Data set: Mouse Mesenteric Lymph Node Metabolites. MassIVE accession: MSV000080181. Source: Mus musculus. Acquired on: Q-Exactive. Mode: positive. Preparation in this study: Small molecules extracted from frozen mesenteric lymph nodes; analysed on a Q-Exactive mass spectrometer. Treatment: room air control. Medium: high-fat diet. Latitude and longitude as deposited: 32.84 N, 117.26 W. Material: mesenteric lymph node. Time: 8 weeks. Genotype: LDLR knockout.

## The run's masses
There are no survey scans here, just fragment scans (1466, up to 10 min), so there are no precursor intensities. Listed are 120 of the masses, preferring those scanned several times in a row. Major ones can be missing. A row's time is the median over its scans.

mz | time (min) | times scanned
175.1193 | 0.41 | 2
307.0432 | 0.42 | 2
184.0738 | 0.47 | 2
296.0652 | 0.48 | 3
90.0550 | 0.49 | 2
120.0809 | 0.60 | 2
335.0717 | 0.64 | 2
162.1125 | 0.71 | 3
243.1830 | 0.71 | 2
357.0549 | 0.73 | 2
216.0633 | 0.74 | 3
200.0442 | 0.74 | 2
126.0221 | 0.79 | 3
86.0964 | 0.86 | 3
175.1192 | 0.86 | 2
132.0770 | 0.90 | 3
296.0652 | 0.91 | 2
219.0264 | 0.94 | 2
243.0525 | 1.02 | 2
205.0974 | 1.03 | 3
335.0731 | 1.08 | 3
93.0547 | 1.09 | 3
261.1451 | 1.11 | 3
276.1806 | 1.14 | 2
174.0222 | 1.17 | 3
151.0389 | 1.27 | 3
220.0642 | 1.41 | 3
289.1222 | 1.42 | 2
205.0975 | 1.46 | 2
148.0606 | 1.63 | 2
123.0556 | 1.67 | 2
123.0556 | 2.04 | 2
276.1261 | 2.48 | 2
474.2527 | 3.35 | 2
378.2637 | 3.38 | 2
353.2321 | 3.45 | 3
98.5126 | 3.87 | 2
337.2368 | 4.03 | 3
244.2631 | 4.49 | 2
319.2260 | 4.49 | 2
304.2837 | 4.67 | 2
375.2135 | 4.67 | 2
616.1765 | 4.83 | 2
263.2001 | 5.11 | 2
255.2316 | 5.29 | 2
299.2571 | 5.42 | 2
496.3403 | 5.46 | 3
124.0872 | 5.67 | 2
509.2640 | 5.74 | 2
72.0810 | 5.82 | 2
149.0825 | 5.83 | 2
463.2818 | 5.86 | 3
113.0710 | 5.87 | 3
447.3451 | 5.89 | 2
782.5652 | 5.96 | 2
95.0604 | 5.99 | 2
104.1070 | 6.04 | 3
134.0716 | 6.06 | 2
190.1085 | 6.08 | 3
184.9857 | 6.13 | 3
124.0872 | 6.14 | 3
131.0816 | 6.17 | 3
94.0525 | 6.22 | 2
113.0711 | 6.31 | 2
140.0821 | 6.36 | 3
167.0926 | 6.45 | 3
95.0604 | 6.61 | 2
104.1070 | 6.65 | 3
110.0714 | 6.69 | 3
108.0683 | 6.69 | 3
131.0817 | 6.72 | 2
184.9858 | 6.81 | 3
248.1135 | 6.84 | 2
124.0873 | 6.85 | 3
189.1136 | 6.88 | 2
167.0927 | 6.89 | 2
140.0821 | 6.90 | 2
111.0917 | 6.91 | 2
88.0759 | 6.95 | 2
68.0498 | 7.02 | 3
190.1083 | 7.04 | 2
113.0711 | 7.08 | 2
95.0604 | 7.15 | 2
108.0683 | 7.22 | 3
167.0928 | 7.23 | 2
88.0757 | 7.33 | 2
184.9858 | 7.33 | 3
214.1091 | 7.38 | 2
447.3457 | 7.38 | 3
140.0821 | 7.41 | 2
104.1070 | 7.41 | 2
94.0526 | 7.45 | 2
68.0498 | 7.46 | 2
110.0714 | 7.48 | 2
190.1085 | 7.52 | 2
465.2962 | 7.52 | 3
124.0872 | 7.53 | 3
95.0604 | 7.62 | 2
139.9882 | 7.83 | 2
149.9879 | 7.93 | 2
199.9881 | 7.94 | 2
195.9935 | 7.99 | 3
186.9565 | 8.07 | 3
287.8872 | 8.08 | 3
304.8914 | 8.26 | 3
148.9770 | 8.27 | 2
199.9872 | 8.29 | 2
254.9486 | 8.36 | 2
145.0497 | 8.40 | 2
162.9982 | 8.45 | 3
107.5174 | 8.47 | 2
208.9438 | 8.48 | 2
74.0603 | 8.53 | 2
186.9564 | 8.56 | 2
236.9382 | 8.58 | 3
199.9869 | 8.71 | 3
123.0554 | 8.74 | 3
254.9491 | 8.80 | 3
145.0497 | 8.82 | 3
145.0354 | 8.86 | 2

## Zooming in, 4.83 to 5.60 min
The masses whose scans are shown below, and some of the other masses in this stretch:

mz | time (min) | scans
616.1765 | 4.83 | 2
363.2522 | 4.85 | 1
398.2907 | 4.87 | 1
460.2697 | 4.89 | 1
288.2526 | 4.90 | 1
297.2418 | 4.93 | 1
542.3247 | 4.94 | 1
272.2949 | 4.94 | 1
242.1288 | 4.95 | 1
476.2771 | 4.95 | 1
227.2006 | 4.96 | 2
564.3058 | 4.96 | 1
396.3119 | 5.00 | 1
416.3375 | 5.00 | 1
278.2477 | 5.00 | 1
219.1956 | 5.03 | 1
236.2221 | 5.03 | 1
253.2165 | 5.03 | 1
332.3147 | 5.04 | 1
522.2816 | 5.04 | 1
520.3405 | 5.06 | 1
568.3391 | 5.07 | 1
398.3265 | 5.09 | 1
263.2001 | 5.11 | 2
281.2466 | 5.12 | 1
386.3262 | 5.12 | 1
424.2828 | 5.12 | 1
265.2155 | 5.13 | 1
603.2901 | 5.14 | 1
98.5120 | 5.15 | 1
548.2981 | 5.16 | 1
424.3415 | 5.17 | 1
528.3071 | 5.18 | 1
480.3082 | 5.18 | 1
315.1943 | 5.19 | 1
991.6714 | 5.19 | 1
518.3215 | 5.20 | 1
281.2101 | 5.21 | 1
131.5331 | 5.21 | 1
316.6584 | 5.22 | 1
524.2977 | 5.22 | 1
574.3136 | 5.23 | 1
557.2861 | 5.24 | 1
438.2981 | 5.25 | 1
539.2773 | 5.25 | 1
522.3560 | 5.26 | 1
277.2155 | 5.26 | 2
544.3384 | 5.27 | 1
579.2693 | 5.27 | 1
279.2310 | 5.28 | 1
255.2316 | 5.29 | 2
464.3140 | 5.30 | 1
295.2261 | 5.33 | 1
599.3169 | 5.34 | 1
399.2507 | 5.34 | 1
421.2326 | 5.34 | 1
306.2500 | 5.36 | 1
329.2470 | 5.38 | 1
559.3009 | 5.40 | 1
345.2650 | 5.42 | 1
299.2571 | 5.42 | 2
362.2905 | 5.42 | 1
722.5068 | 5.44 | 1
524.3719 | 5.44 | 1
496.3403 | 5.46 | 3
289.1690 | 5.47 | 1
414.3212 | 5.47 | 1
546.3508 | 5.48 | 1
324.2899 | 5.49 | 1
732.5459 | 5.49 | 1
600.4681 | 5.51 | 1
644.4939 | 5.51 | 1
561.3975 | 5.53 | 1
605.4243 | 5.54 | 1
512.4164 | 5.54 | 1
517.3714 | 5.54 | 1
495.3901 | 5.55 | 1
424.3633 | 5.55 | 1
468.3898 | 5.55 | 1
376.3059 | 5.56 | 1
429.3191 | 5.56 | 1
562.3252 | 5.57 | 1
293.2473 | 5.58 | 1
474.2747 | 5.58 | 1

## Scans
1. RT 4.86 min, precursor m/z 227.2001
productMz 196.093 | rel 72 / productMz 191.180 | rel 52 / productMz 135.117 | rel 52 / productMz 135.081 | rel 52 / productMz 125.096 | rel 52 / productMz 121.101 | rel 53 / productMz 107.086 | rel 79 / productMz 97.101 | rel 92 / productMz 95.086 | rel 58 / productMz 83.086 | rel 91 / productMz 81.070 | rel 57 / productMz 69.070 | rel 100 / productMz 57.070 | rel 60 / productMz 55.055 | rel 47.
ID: The ion is C14H27O2+. (p = 1.00). Likely class: Fatty Acyls.
Assigned peaks: 55.055 = C4H7+; 57.070 = C4H9+; 69.070 = C5H9+; 81.070 = C6H9+; 83.086 = C6H11+; 95.086 = C7H11+; 97.101 = C7H13+; 107.086 = C8H11+; 121.101 = C9H13+; 125.096 = C8H13O+; 191.180 = C14H23+ loss of 2 H2O

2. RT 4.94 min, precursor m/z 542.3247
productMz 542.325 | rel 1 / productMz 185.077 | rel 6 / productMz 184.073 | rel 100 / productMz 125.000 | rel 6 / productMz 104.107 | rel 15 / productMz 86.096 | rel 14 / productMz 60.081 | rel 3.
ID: [M+H]+ of LPC 20:5, C28H48NO7P (rule-based lipid annotation). Double-bond position and branching are not determined.
Assigned peaks: 86.096 = C5H12N+; 104.107 = C5H14NO+; 125.000 = C2H6O4P+; 184.073 = C5H15NO4P+; 542.325 = C28H49NO7P+ precursor

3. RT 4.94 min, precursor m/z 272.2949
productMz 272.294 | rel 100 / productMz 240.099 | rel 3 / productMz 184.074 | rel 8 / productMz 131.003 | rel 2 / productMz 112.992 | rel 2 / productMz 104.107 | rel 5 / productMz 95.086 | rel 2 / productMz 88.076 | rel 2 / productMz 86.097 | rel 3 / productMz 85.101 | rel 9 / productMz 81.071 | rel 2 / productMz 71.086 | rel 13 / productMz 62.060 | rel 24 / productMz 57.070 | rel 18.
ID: Tentative formulas, best first: C17H38NO+ 0.69. The first would be C17H37NO as [M+H]+. Assuming C17H38NO+: peaks explained: 104.107 C5H14NO+, 95.086 C7H11+, 88.076 C4H10NO+, 86.097 C5H12N+, 85.101 C6H13+, 81.071 C6H9+, 71.086 C5H11+, 62.060 C2H8NO+, 57.070 C4H9+.

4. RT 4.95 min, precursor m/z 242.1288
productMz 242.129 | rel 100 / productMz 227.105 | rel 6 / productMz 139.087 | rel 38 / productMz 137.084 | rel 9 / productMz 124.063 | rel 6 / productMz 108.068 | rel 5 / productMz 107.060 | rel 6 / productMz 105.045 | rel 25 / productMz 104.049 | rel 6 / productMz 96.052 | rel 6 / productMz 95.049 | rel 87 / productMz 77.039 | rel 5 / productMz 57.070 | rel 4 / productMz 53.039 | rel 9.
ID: C14H16N3O+; most likely C14H15N3O as [M+H]+. No structure assigned. (p = 0.99). Likely class: Benzene and substituted derivatives.
Assigned peaks: 53.039 = C4H5+; 57.070 = C4H9+; 77.039 = C6H5+; 95.049 = C6H7O+; 104.049 = C7H6N+; 105.045 = C6H5N2+; 107.060 = C6H7N2+; 139.087 = C7H11N2O+; 242.129 = C14H16N3O+ precursor
Candidates for C14H15N3O [M+H]+, with the chance of each: 2-methoxy-5-methyl-4-phenyldiazenylaniline, COc1cc(N=Nc2ccccc2)c(C)cc1N (46%); 5-methoxy-2-methyl-4-phenyldiazenylaniline, COc1cc(N)c(C)cc1N=Nc1ccccc1 (9%); 5-methoxy-2-methyl-3-phenyldiazenylaniline, COc1cc(N)c(C)c(N=Nc2ccccc2)c1 (4%); none of these (41%)

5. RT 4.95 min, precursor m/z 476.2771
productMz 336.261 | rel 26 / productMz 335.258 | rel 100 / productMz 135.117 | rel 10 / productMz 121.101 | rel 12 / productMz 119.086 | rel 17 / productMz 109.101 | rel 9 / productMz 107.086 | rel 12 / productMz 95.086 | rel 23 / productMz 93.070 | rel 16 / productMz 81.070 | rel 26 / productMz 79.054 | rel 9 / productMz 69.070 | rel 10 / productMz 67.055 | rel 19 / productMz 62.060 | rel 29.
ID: The ion is C23H43NO7P+. (p = 1.00). Likely class: Glycerophospholipids.
Assigned peaks: 62.060 = C2H8NO+; 67.055 = C5H7+; 69.070 = C5H9+; 79.054 = C6H7+; 81.070 = C6H9+; 93.070 = C7H9+; 95.086 = C7H11+; 107.086 = C8H11+; 109.101 = C8H13+; 119.086 = C9H11+; 121.101 = C9H13+; 135.117 = C10H15+; 335.258 = C21H35O3+

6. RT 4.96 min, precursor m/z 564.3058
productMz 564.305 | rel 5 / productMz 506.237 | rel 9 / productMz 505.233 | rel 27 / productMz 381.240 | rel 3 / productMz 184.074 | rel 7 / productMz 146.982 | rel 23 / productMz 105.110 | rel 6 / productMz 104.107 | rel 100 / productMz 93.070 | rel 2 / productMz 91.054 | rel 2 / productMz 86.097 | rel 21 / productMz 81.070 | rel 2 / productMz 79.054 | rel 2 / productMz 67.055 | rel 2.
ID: Comes out with scan 2, and the two masses fit one molecule, C28H48NO7P, as [M+H]+ there and [M+Na]+ here. Tentatively the lipid LPC 20:5 (C28H48NO7P, [M+Na]+). (p = 0.50).
Assigned peaks: 86.097 = C5H12N+; 104.107 = C5H14NO+; 146.982 = C2H5NaO4P+; 505.233 = C25H39NaO7P+ loss of C3H9N; 564.305 = C28H48NNaO7P+ precursor

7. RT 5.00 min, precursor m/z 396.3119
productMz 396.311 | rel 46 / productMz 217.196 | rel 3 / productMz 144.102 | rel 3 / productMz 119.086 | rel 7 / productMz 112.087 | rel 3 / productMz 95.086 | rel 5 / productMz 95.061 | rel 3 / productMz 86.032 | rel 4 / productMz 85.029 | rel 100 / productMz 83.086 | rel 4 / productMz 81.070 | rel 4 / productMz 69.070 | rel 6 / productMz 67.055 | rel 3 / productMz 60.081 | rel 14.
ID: The ion is C23H42NO4+. (p = 1.00). Likely class: Fatty Acyls.
Assigned peaks: 60.081 = C3H10N+; 69.070 = C5H9+; 85.029 = C4H5O2+; 95.086 = C7H11+; 119.086 = C9H11+; 396.311 = C23H42NO4+ precursor

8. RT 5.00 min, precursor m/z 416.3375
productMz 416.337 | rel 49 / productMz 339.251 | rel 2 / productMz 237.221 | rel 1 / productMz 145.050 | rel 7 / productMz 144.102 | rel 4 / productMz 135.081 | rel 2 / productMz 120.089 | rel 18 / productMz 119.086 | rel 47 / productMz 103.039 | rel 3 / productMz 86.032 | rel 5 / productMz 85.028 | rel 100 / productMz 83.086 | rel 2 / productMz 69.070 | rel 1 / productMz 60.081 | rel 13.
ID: Fragments are those of a acylcarnitine. Mass fits CAR 16:0;O, C23H45NO5, as [M+H]+.
Assigned peaks: 60.081 = C3H10N+; 85.028 = C4H5O2+; 119.086 = C9H11+; 145.050 = C6H9O4+; 416.337 = C23H46NO5+ precursor

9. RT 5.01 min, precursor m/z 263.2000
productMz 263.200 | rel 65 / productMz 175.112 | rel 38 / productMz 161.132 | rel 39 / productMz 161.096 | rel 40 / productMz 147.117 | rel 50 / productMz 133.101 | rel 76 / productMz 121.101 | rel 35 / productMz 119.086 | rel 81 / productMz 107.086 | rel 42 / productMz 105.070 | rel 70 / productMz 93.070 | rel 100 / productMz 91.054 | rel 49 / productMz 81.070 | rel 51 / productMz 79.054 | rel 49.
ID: The ion is C17H27O2+. (p = 1.00).
Assigned peaks: 79.054 = C6H7+; 81.070 = C6H9+; 91.054 = C7H7+; 93.070 = C7H9+; 105.070 = C8H9+; 107.086 = C8H11+; 119.086 = C9H11+; 121.101 = C9H13+; 133.101 = C10H13+; 147.117 = C11H15+; 161.096 = C11H13O+; 161.132 = C12H17+; 175.112 = C12H15O+ loss of C5H12O; 263.200 = C17H27O2+ precursor

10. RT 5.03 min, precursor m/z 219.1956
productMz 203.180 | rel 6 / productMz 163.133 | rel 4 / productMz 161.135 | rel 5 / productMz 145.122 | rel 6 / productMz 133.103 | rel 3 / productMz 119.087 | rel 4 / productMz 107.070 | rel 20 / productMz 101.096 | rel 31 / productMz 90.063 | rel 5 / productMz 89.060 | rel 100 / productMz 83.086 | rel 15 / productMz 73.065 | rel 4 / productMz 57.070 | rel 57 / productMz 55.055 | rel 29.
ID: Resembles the [M+H]+ spectrum of Tetraethyleneglycol monobutyl ether (CCCCOCCOCCOCCOCCO, m/z 251.1853); the precursor differs by -O2. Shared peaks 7, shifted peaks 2. So [M+H]+ of C12H26O3. Treat the relationship as a lead only.
Assigned peaks: 55.055 = C4H7+; 57.070 = C4H9+; 73.065 = C4H9O+; 83.086 = C6H11+; 101.096 = C6H13O+; 107.070 = C4H11O3+; 145.122 = C8H17O2+ loss of C4H10O; 163.133 = C8H19O3+ loss of C4H8

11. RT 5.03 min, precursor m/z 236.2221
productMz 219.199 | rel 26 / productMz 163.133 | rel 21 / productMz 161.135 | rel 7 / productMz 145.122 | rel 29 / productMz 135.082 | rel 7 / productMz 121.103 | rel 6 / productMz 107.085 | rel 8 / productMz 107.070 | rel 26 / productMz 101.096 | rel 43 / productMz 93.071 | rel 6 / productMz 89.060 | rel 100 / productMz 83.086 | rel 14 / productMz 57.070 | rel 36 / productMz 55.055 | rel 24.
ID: Comes out with scan 10, and the two masses fit one molecule, C12H26O3, as [M+H]+ there and [M+NH4]+ here. Likely 1-[2-(2-butoxyethoxy)ethoxy]butane, CCCCOCCOCCOCCCC (C12H26O3, [M+NH4]+). (p = 0.75). Likely class: Organooxygen compounds.
Assigned peaks: 55.055 = C4H7+; 57.070 = C4H9+; 83.086 = C6H11+; 93.071 = C7H9+; 101.096 = C6H13O+; 107.070 = C4H11O3+; 107.085 = C8H11+; 163.133 = C8H19O3+ loss of C4H11N
Candidates for C12H26O3 [M+NH4]+, with the chance of each: 1-[2-(2-butoxyethoxy)ethoxy]butane, CCCCOCCOCCOCCCC (75%); none of these (25%)

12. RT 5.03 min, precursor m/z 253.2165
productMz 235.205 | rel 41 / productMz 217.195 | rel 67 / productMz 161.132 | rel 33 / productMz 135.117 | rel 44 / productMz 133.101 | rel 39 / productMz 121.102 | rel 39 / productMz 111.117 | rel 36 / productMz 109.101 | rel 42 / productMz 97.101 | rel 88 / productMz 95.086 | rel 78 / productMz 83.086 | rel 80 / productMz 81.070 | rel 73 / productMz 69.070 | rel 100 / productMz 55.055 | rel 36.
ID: The ion is C16H29O2+. (p = 1.00). Likely class: Fatty Acyls.
Assigned peaks: 55.055 = C4H7+; 69.070 = C5H9+; 81.070 = C6H9+; 83.086 = C6H11+; 95.086 = C7H11+; 97.101 = C7H13+; 109.101 = C8H13+; 111.117 = C8H15+; 121.102 = C9H13+; 133.101 = C10H13+; 135.117 = C10H15+; 217.195 = C16H25+ loss of 2 H2O; 235.205 = C16H27O+ loss of H2O

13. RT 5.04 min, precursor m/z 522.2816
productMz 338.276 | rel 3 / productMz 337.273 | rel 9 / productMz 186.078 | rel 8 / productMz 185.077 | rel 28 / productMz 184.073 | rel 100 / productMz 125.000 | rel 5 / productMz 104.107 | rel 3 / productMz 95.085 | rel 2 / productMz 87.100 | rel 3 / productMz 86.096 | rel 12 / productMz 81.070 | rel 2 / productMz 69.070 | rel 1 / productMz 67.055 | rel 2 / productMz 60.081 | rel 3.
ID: Tentative composition C22H46NNaO9P+. This ion alone may not settle the call. (p = 0.59).
Assigned peaks: 86.096 = C5H12N+

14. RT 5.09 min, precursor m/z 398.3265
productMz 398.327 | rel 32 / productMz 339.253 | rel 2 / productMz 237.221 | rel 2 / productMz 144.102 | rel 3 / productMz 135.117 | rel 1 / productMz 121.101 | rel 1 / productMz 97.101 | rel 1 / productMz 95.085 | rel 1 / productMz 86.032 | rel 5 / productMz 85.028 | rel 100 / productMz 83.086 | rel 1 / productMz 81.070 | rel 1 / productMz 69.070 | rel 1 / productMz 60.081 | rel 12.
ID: Tentative composition C23H44NO4+. (p = 0.80).
Assigned peaks: 60.081 = C3H10N+; 85.028 = C4H5O2+; 398.327 = C23H44NO4+ precursor

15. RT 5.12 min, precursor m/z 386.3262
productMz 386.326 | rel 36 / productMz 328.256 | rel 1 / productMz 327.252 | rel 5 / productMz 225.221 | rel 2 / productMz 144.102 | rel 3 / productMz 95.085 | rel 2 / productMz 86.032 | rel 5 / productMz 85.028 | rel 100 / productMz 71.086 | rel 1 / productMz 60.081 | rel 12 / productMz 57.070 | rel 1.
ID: CAR 15:0, C22H43NO4, [M+H]+; acylcarnitine by its class-specific fragments.
Assigned peaks: 60.081 = C3H10N+; 85.028 = C4H5O2+; 327.252 = C19H35O4+ loss of C3H9N; 386.326 = C22H44NO4+ precursor

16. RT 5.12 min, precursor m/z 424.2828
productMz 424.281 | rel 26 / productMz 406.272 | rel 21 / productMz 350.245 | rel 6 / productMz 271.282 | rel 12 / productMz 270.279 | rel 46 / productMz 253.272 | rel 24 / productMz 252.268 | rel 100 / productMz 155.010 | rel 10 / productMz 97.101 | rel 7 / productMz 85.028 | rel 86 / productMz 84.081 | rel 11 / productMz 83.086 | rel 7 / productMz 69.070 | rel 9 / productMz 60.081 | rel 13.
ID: Appears at about the same time as scan 15, and together they fit one molecule, C22H43NO4, as [M+H]+ there and [M+K]+ here. Probably CAR 15:0, C22H43NO4, as [M+K]+. This ion alone may not settle the call. (p = 0.81).
Assigned peaks: 60.081 = C3H10N+; 69.070 = C5H9+; 83.086 = C6H11+; 84.081 = C5H10N+; 85.028 = C4H5O2+; 97.101 = C7H13+; 155.010 = C5H8KO3+; 252.268 = C17H34N+; 270.279 = C17H36NO+; 350.245 = C19H37KNO2+ loss of C3H6O2; 406.272 = C22H41KNO3+ loss of H2O; 424.281 = C22H43KNO4+ precursor

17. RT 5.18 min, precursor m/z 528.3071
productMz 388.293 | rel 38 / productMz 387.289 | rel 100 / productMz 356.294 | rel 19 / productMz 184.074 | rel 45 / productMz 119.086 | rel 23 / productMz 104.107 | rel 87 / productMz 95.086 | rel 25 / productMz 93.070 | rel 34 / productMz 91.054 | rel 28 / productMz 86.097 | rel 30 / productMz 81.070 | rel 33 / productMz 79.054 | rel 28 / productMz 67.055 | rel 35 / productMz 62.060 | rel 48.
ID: Tentative composition C27H47NO7P+. (p = 0.65).
Assigned peaks: 62.060 = C2H8NO+; 67.055 = C5H7+; 79.054 = C6H7+; 81.070 = C6H9+; 86.097 = C5H12N+; 91.054 = C7H7+; 93.070 = C7H9+; 95.086 = C7H11+; 104.107 = C5H14NO+; 119.086 = C9H11+; 184.074 = C5H15NO4P+; 356.294 = C24H38NO+; 387.289 = C25H39O3+

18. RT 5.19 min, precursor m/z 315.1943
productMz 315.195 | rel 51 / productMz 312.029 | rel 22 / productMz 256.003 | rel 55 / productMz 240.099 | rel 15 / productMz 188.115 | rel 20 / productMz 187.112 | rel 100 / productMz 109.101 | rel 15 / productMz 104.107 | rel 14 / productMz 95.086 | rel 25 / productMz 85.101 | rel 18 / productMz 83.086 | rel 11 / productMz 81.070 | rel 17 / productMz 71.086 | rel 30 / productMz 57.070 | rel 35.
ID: [M+H]+ of C20H26O3; best candidate, uncertain: CC(C)c1ccc2c(c1)C(=O)CC1C(C)(C(=O)O)CCCC21C. (p = 0.52). Likely class: Prenol lipids.
Assigned peaks: 57.070 = C4H9+; 71.086 = C5H11+; 81.070 = C6H9+; 83.086 = C6H11+; 85.101 = C6H13+; 95.086 = C7H11+; 109.101 = C8H13+; 187.112 = C13H15O+; 315.195 = C20H27O3+ precursor
Candidates for C20H26O3 [M+H]+, with the chance of each: CC(C)c1ccc2c(c1)C(=O)CC1C(C)(C(=O)O)CCCC21C (52%); CC(C)c1ccc2c(c1)C(=O)CC1C(C)(OC=O)CCCC21C (8%); CC(C)c1ccc2c(c1)C(=O)CC1(C)C(C(=O)O)CCCC21C (5%); none of these (35%)

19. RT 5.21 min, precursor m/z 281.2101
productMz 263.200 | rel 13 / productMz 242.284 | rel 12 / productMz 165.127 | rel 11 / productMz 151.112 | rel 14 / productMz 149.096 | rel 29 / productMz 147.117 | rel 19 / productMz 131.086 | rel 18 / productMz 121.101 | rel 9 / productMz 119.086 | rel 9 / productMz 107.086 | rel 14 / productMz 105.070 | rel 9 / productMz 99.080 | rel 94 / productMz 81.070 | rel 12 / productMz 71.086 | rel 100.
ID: Tentatively the lipid FA 17:3;O (C17H28O3, [M+H]+). (p = 0.63).
Assigned peaks: 71.086 = C5H11+; 81.070 = C6H9+; 99.080 = C6H11O+; 105.070 = C8H9+; 107.086 = C8H11+; 119.086 = C9H11+; 121.101 = C9H13+; 131.086 = C10H11+; 147.117 = C11H15+; 149.096 = C10H13O+; 151.112 = C10H15O+; 165.127 = C11H17O+; 263.200 = C17H27O2+ loss of H2O

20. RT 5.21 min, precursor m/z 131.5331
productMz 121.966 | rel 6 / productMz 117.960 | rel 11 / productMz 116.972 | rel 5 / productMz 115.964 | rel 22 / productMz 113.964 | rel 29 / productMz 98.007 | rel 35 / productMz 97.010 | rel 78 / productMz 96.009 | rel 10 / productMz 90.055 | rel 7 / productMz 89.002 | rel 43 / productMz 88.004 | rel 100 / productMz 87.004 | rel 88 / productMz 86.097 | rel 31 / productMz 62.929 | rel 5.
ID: Unassigned.

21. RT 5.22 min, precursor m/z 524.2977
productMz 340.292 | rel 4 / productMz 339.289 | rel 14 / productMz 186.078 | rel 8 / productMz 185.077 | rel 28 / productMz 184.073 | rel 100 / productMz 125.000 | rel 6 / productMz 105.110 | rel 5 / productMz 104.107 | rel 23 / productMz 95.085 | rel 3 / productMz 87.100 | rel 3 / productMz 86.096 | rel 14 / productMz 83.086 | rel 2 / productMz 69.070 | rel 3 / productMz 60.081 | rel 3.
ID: Tentatively the lipid PC 16:1;O (C24H46NO9P, [M+H]+). (p = 0.69).
Assigned peaks: 86.096 = C5H12N+; 104.107 = C5H14NO+; 125.000 = C2H6O4P+; 184.073 = C5H15NO4P+; 339.289 = C21H39O3+

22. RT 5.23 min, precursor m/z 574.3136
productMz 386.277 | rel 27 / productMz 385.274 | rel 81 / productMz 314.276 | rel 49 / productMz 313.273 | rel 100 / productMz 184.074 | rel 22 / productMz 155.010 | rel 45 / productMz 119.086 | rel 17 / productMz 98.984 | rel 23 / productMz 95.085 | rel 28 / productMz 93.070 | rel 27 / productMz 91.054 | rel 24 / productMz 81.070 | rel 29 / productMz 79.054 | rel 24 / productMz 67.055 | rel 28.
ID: Tentative composition C28H49NO9P+. (p = 0.76).
Assigned peaks: 67.055 = C5H7+; 79.054 = C6H7+; 81.070 = C6H9+; 91.054 = C7H7+; 93.070 = C7H9+; 95.085 = C7H11+; 98.984 = H4O4P+; 119.086 = C9H11+; 155.010 = C3H8O5P+; 184.074 = C5H15NO4P+; 313.273 = C19H37O3+

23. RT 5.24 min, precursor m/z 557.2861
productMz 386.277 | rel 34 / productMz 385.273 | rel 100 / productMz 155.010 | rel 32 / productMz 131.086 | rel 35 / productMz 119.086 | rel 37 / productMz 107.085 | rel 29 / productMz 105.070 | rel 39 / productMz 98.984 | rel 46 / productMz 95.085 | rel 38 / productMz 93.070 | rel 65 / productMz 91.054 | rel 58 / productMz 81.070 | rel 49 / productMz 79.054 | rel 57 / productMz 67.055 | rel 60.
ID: Tentatively the lipid LPG 22:6 (C28H45O9P, [M+H]+). (p = 0.64).
Assigned peaks: 67.055 = C5H7+; 79.054 = C6H7+; 81.070 = C6H9+; 91.054 = C7H7+; 93.070 = C7H9+; 95.085 = C7H11+; 98.984 = H4O4P+; 105.070 = C8H9+; 107.085 = C8H11+; 119.086 = C9H11+; 131.086 = C10H11+; 155.010 = C3H8O5P+

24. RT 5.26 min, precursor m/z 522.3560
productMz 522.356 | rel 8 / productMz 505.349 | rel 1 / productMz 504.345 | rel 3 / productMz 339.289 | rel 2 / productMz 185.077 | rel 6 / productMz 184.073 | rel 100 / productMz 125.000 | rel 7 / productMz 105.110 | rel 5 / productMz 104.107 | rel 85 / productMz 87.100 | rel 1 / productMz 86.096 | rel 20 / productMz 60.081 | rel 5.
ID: LPC 18:1, C26H52NO7P, [M+H]+; lysophosphatidylcholine by its class-specific fragments.
Assigned peaks: 60.081 = C3H10N+; 86.096 = C5H12N+; 104.107 = C5H14NO+; 125.000 = C2H6O4P+; 184.073 = C5H15NO4P+; 522.356 = C26H53NO7P+ precursor

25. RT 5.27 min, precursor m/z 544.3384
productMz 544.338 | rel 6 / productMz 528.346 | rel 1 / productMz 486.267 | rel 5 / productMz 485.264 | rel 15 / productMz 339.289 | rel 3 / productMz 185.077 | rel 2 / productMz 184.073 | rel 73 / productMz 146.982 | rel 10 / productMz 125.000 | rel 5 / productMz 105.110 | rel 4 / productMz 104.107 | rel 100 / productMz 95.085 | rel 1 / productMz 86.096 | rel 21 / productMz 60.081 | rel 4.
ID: Appears at about the same time as scan 24, and the two masses fit one molecule, C26H52NO7P, as [M+H]+ there and [M+Na]+ here. That would make the ion C26H52NNaO7P+.
Assigned peaks: 86.096 = C5H12N+; 104.107 = C5H14NO+; 146.982 = C2H5NaO4P+; 485.264 = C23H43NaO7P+ loss of C3H9N; 544.338 = C26H52NNaO7P+ precursor

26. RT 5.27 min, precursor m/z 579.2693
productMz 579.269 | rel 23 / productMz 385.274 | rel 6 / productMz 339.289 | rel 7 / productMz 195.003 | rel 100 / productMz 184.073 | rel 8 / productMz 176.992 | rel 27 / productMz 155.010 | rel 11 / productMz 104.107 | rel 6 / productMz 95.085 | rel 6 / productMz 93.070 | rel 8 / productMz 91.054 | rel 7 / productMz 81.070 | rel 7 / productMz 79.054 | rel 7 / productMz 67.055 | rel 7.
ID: Comes out with scan 23, and the two masses fit one molecule, C28H45O9P, as [M+H]+ there and [M+Na]+ here. Probably LPG 22:6, C28H45O9P, as [M+Na]+. (p = 0.71).
Assigned peaks: 67.055 = C5H7+; 79.054 = C6H7+; 81.070 = C6H9+; 91.054 = C7H7+; 93.070 = C7H9+; 95.085 = C7H11+; 176.992 = C3H7NaO5P+; 195.003 = C3H9NaO6P+; 579.269 = C28H45NaO9P+ precursor

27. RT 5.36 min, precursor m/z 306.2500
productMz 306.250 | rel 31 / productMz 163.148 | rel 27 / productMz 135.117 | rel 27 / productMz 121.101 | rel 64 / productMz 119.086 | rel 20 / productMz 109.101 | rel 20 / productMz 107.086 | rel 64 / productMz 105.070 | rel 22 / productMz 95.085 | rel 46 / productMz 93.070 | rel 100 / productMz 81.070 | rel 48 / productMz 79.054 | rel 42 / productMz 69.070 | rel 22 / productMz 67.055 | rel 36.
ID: Fragments with one fitting formula: 109.101 C8H13+, 105.070 C8H9+, 95.085 C7H11+, 93.070 C7H9+, 81.070 C6H9+, 79.054 C6H7+, 69.070 C5H9+, 67.055 C5H7+.

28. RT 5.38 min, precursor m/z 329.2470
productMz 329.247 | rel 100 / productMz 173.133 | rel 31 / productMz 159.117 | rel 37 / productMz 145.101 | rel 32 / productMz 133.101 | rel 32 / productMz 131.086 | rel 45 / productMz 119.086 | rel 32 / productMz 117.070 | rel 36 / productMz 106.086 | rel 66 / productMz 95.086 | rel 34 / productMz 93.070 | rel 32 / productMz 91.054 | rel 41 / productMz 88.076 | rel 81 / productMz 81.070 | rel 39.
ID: The ion is C22H33O2+. (p = 1.00).
Assigned peaks: 81.070 = C6H9+; 91.054 = C7H7+; 93.070 = C7H9+; 95.086 = C7H11+; 117.070 = C9H9+; 119.086 = C9H11+; 131.086 = C10H11+; 133.101 = C10H13+; 145.101 = C11H13+; 159.117 = C12H15+; 173.133 = C13H17+; 329.247 = C22H33O2+ precursor

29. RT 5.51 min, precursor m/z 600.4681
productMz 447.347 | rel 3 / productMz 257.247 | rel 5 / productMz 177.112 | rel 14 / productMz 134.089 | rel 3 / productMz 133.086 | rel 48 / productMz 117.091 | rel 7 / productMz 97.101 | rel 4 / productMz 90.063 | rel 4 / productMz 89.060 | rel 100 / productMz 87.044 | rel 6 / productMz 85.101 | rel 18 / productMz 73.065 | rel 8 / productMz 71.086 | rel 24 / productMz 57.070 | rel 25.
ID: Neutral formula C30H62O10 ([M+NH4]+); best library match Polidocanol, SMILES CCCCCCCCCCCCOCCOCCOCCOCCOCCOCCOCCOCCOCCO. The spectrum does not place double bonds or branches. Compound class: Organic oxygen compounds > Organooxygen compounds.
Assigned peaks: 57.070 = C4H9+; 71.086 = C5H11+; 73.065 = C4H9O+; 85.101 = C6H13+; 87.044 = C4H7O2+; 89.060 = C4H9O2+; 97.101 = C7H13+; 117.091 = C6H13O2+; 133.086 = C6H13O3+; 177.112 = C8H17O4+; 257.247 = C16H33O2+

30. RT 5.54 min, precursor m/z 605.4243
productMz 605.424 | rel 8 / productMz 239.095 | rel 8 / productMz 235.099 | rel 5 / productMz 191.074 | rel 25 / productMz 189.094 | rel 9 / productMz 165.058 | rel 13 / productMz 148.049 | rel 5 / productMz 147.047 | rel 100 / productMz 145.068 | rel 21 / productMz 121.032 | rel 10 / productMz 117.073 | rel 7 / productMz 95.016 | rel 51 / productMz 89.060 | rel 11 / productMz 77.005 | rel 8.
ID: Comes out with scan 29, and the two masses fit one molecule, C30H62O10, as [M+NH4]+ there and [M+Na]+ here. That would make the ion C30H62NaO10+.

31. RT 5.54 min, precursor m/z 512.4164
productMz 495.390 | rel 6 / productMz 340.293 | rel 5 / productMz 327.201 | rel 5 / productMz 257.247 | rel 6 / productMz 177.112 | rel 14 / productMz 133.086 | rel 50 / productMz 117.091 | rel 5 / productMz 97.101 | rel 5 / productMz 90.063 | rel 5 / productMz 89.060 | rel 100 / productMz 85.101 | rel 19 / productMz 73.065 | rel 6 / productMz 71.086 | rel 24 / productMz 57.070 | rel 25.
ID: [M+NH4]+ of C26H54O8; a weak lead is Dodecylheptaglycol, CCCCCCCCCCCCOCCOCCOCCOCCOCCOCCOCCO or something close to it. (p = 0.54). Likely class: Organooxygen compounds.
Assigned peaks: 57.070 = C4H9+; 71.086 = C5H11+; 73.065 = C4H9O+; 85.101 = C6H13+; 89.060 = C4H9O2+; 97.101 = C7H13+; 117.091 = C6H13O2+; 133.086 = C6H13O3+; 177.112 = C8H17O4+; 257.247 = C16H33O2+; 327.201 = C14H31O8+; 495.390 = C26H55O8+ loss of NH3

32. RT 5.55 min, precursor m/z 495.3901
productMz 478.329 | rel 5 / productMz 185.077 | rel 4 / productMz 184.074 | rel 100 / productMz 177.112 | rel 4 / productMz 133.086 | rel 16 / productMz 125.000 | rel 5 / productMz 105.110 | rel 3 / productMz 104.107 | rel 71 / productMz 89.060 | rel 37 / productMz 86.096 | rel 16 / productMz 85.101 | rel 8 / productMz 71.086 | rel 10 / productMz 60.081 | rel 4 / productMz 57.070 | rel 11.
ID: Comes out with scan 31, and together they fit one molecule, C26H54O8, as [M+NH4]+ there and [M+H]+ here. Without that clue: Fragments with one fitting formula: 104.107 C5H14NO+, 89.060 C4H9O2+, 86.096 C5H12N+, 85.101 C6H13+, 71.086 C5H11+, 57.070 C4H9+. Commonly read as 104.107 (choline), 89.060 (polyethylene glycol unit), though other structures fit.

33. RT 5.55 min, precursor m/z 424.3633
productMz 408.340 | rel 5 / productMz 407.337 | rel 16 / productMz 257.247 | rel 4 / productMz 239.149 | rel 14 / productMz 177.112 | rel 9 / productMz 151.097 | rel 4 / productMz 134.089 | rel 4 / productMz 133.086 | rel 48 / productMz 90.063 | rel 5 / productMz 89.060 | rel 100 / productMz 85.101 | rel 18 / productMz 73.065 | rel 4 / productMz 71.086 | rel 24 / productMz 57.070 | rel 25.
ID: [M+NH4]+ of C22H46O6; a weak lead is Laureth-5, CCCCCCCCCCCCOCCOCCOCCOCCOCCO or something close to it. (p = 0.69). Likely class: Organooxygen compounds.
Assigned peaks: 57.070 = C4H9+; 71.086 = C5H11+; 73.065 = C4H9O+; 85.101 = C6H13+; 239.149 = C10H23O6+; 407.337 = C22H47O6+ loss of NH3

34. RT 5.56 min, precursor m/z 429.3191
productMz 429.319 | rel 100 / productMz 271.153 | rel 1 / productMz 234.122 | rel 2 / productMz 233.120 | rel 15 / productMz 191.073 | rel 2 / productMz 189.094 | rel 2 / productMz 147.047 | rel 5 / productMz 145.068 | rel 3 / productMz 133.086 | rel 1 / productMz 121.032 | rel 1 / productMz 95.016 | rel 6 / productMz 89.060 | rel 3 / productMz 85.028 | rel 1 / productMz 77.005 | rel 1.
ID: Comes out with scan 33, and the two masses fit one molecule, C22H46O6, as [M+NH4]+ there and [M+Na]+ here. That would make the ion C22H46NaO6+.

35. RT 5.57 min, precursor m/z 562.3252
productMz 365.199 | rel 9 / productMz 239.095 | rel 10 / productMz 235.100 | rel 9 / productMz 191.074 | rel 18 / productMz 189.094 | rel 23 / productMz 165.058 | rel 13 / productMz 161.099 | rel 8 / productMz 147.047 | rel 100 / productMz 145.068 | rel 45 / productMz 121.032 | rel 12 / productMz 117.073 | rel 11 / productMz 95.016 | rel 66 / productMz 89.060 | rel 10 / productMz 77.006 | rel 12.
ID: Tentative composition C26H54KNO7P+. This ion alone may not settle the call. Much of the strong signal is not assigned to this ion.

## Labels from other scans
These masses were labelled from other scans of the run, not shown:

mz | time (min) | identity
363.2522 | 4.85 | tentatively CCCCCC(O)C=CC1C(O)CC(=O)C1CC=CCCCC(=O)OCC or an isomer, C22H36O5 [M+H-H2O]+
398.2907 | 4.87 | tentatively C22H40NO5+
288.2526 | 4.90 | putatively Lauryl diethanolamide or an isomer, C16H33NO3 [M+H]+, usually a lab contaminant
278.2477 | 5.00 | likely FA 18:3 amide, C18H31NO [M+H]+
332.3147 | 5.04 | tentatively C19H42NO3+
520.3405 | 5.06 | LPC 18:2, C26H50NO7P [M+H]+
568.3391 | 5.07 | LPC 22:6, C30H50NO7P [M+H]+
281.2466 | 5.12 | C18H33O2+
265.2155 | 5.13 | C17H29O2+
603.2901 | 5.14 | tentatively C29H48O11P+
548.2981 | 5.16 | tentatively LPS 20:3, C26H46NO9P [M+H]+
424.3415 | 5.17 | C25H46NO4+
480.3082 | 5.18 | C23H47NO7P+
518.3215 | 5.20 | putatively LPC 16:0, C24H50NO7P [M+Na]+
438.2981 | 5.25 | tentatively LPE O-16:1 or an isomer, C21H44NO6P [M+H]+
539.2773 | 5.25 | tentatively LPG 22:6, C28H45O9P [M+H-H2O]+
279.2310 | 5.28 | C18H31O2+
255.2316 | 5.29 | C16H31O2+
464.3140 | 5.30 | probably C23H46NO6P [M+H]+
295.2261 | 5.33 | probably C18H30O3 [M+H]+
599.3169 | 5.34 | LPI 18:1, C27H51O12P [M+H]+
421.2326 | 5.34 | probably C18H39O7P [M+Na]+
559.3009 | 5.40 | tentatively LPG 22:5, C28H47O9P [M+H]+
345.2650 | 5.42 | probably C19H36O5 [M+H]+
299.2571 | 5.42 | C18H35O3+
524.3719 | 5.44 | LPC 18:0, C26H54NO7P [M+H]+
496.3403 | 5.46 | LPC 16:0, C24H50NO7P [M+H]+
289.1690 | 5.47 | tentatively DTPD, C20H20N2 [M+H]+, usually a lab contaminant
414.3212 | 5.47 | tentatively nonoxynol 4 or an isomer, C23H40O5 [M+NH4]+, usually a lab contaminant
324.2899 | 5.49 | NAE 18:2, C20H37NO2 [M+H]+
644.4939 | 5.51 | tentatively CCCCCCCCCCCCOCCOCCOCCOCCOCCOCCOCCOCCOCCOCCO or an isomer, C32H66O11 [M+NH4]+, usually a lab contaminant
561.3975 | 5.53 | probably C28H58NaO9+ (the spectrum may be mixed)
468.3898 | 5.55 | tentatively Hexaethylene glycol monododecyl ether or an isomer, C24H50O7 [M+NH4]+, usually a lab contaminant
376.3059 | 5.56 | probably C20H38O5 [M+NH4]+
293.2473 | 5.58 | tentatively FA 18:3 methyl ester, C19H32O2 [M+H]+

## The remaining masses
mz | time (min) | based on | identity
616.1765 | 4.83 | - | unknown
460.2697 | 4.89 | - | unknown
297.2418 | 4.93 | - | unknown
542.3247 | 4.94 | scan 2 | LPC 20:5, C28H48NO7P [M+H]+
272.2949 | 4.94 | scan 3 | unknown
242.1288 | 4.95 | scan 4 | probably C14H15N3O [M+H]+
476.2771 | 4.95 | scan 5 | C23H43NO7P+
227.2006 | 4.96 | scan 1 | C14H27O2+
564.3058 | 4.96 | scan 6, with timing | probably [M+Na]+ of the molecule that gives 542.3247 (LPC 20:5)
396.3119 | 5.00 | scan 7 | C23H42NO4+
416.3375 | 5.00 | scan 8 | CAR 16:0;O, C23H45NO5 [M+H]+
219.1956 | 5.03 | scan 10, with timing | probably [M+H]+ of the molecule that gives 236.2221 (likely 1-[2-(2-butoxyethoxy)ethoxy]butane), usually a lab contaminant
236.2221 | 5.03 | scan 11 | likely 1-[2-(2-butoxyethoxy)ethoxy]butane, C12H26O3 [M+NH4]+, usually a lab contaminant
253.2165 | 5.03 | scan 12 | C16H29O2+
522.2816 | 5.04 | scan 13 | tentatively C22H46NNaO9P+
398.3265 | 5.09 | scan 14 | tentatively C23H44NO4+
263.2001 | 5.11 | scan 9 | C17H27O2+
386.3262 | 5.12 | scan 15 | CAR 15:0, C22H43NO4 [M+H]+
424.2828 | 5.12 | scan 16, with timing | probably [M+K]+ of the molecule that gives 386.3262 (CAR 15:0)
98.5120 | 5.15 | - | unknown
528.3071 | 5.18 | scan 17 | tentatively C27H47NO7P+
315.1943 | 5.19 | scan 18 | tentatively CC(C)c1ccc2c(c1)C(=O)CC1C(C)(C(=O)O)CCCC21C, C20H26O3 [M+H]+
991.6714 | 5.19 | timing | probably [2M+H]+ of the molecule that gives 518.3215 (putatively LPC 16:0)
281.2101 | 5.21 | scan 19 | tentatively FA 17:3;O, C17H28O3 [M+H]+
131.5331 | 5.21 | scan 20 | unknown
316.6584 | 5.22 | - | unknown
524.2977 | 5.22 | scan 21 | tentatively PC 16:1;O, C24H46NO9P [M+H]+
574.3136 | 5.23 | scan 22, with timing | probably [M+NH4]+ of the molecule that gives 579.2693 (likely LPG 22:6)
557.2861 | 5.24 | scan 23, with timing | probably [M+H]+ of the molecule that gives 579.2693 (likely LPG 22:6)
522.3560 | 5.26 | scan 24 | LPC 18:1, C26H52NO7P [M+H]+
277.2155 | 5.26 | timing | probably [M+H-H2O]+ of the molecule that gives 295.2261 (C18H30O3)
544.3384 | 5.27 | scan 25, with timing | probably [M+Na]+ of the molecule that gives 522.3560 (LPC 18:1)
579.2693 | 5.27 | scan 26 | likely LPG 22:6, C28H45O9P [M+Na]+
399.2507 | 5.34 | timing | probably [M+H]+ of the molecule that gives 421.2326 (C18H39O7P)
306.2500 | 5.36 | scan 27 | unknown
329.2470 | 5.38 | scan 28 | C22H33O2+
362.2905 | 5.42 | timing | probably [M+NH4]+ of the molecule that gives 345.2650 (C19H36O5)
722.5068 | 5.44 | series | likely an ethoxylated polymer, one of a series with steps of C2H4O
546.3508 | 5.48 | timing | probably [M+Na]+ of the molecule that gives 524.3719 (LPC 18:0)
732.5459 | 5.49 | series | likely an ethoxylated polymer, one of a series with steps of C2H4O
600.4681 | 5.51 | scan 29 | putatively Polidocanol or an isomer, C30H62O10 [M+NH4]+, usually a lab contaminant
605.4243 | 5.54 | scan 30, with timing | probably [M+Na]+ of the molecule that gives 600.4681 (putatively Polidocanol or an isomer), usually a lab contaminant
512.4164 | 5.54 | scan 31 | tentatively Dodecylheptaglycol or an isomer, C26H54O8 [M+NH4]+, usually a lab contaminant
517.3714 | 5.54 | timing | probably [M+Na]+ of the molecule that gives 512.4164 (tentatively Dodecylheptaglycol or an isomer), usually a lab contaminant
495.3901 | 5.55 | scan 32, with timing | probably [M+H]+ of the molecule that gives 512.4164 (tentatively Dodecylheptaglycol or an isomer), usually a lab contaminant
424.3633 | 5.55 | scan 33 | tentatively Laureth-5 or an isomer, C22H46O6 [M+NH4]+, usually a lab contaminant
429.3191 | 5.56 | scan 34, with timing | probably [M+Na]+ of the molecule that gives 424.3633 (tentatively Laureth-5 or an isomer), usually a lab contaminant
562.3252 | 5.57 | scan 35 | tentatively C26H54KNO7P+ (the spectrum may be mixed)
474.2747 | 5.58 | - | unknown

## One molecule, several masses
- At 4.94 min, 2 masses probably come from one molecule, LPC 20:5 (C28H48NO7P): 542.3247 [M+H]+ and 564.3058 [M+Na]+.
- At 5.03 min, 2 masses probably come from one molecule, likely 1-[2-(2-butoxyethoxy)ethoxy]butane (C12H26O3), usually a lab contaminant: 236.2221 [M+NH4]+ and 219.1956 [M+H]+.
- At 5.12 min, 2 masses probably come from one molecule, CAR 15:0 (C22H43NO4): 386.3262 [M+H]+ and 424.2828 [M+K]+.
- At 5.20 min, 2 masses probably come from one molecule, putatively LPC 16:0 (C24H50NO7P): 518.3215 [M+Na]+ and 991.6714 [2M+H]+.
- At 5.26 min, 2 masses probably come from one molecule, LPC 18:1 (C26H52NO7P): 522.3560 [M+H]+ and 544.3384 [M+Na]+.
- At 5.27 min, 3 masses probably come from one molecule, likely LPG 22:6 (C28H45O9P): 579.2693 [M+Na]+, 557.2861 [M+H]+ and 574.3136 [M+NH4]+.
- At 5.33 min, 2 masses probably come from one molecule, C18H30O3: 295.2261 [M+H]+ and 277.2155 [M+H-H2O]+.
- At 5.34 min, 2 masses probably come from one molecule, C18H39O7P: 421.2326 [M+Na]+ and 399.2507 [M+H]+.
- At 5.42 min, 2 masses probably come from one molecule, C19H36O5: 345.2650 [M+H]+ and 362.2905 [M+NH4]+.
- At 5.44 min, 2 masses probably come from one molecule, LPC 18:0 (C26H54NO7P): 524.3719 [M+H]+ and 546.3508 [M+Na]+.
- At 5.51 min, 2 masses probably come from one molecule, putatively Polidocanol or an isomer (C30H62O10), usually a lab contaminant: 600.4681 [M+NH4]+ and 605.4243 [M+Na]+.
- At 5.54 min, 3 masses probably come from one molecule, tentatively Dodecylheptaglycol or an isomer (C26H54O8), usually a lab contaminant: 512.4164 [M+NH4]+, 495.3901 [M+H]+ and 517.3714 [M+Na]+.
- At 5.55 min, 2 masses probably come from one molecule, tentatively Laureth-5 or an isomer (C22H46O6), usually a lab contaminant: 424.3633 [M+NH4]+ and 429.3191 [M+Na]+.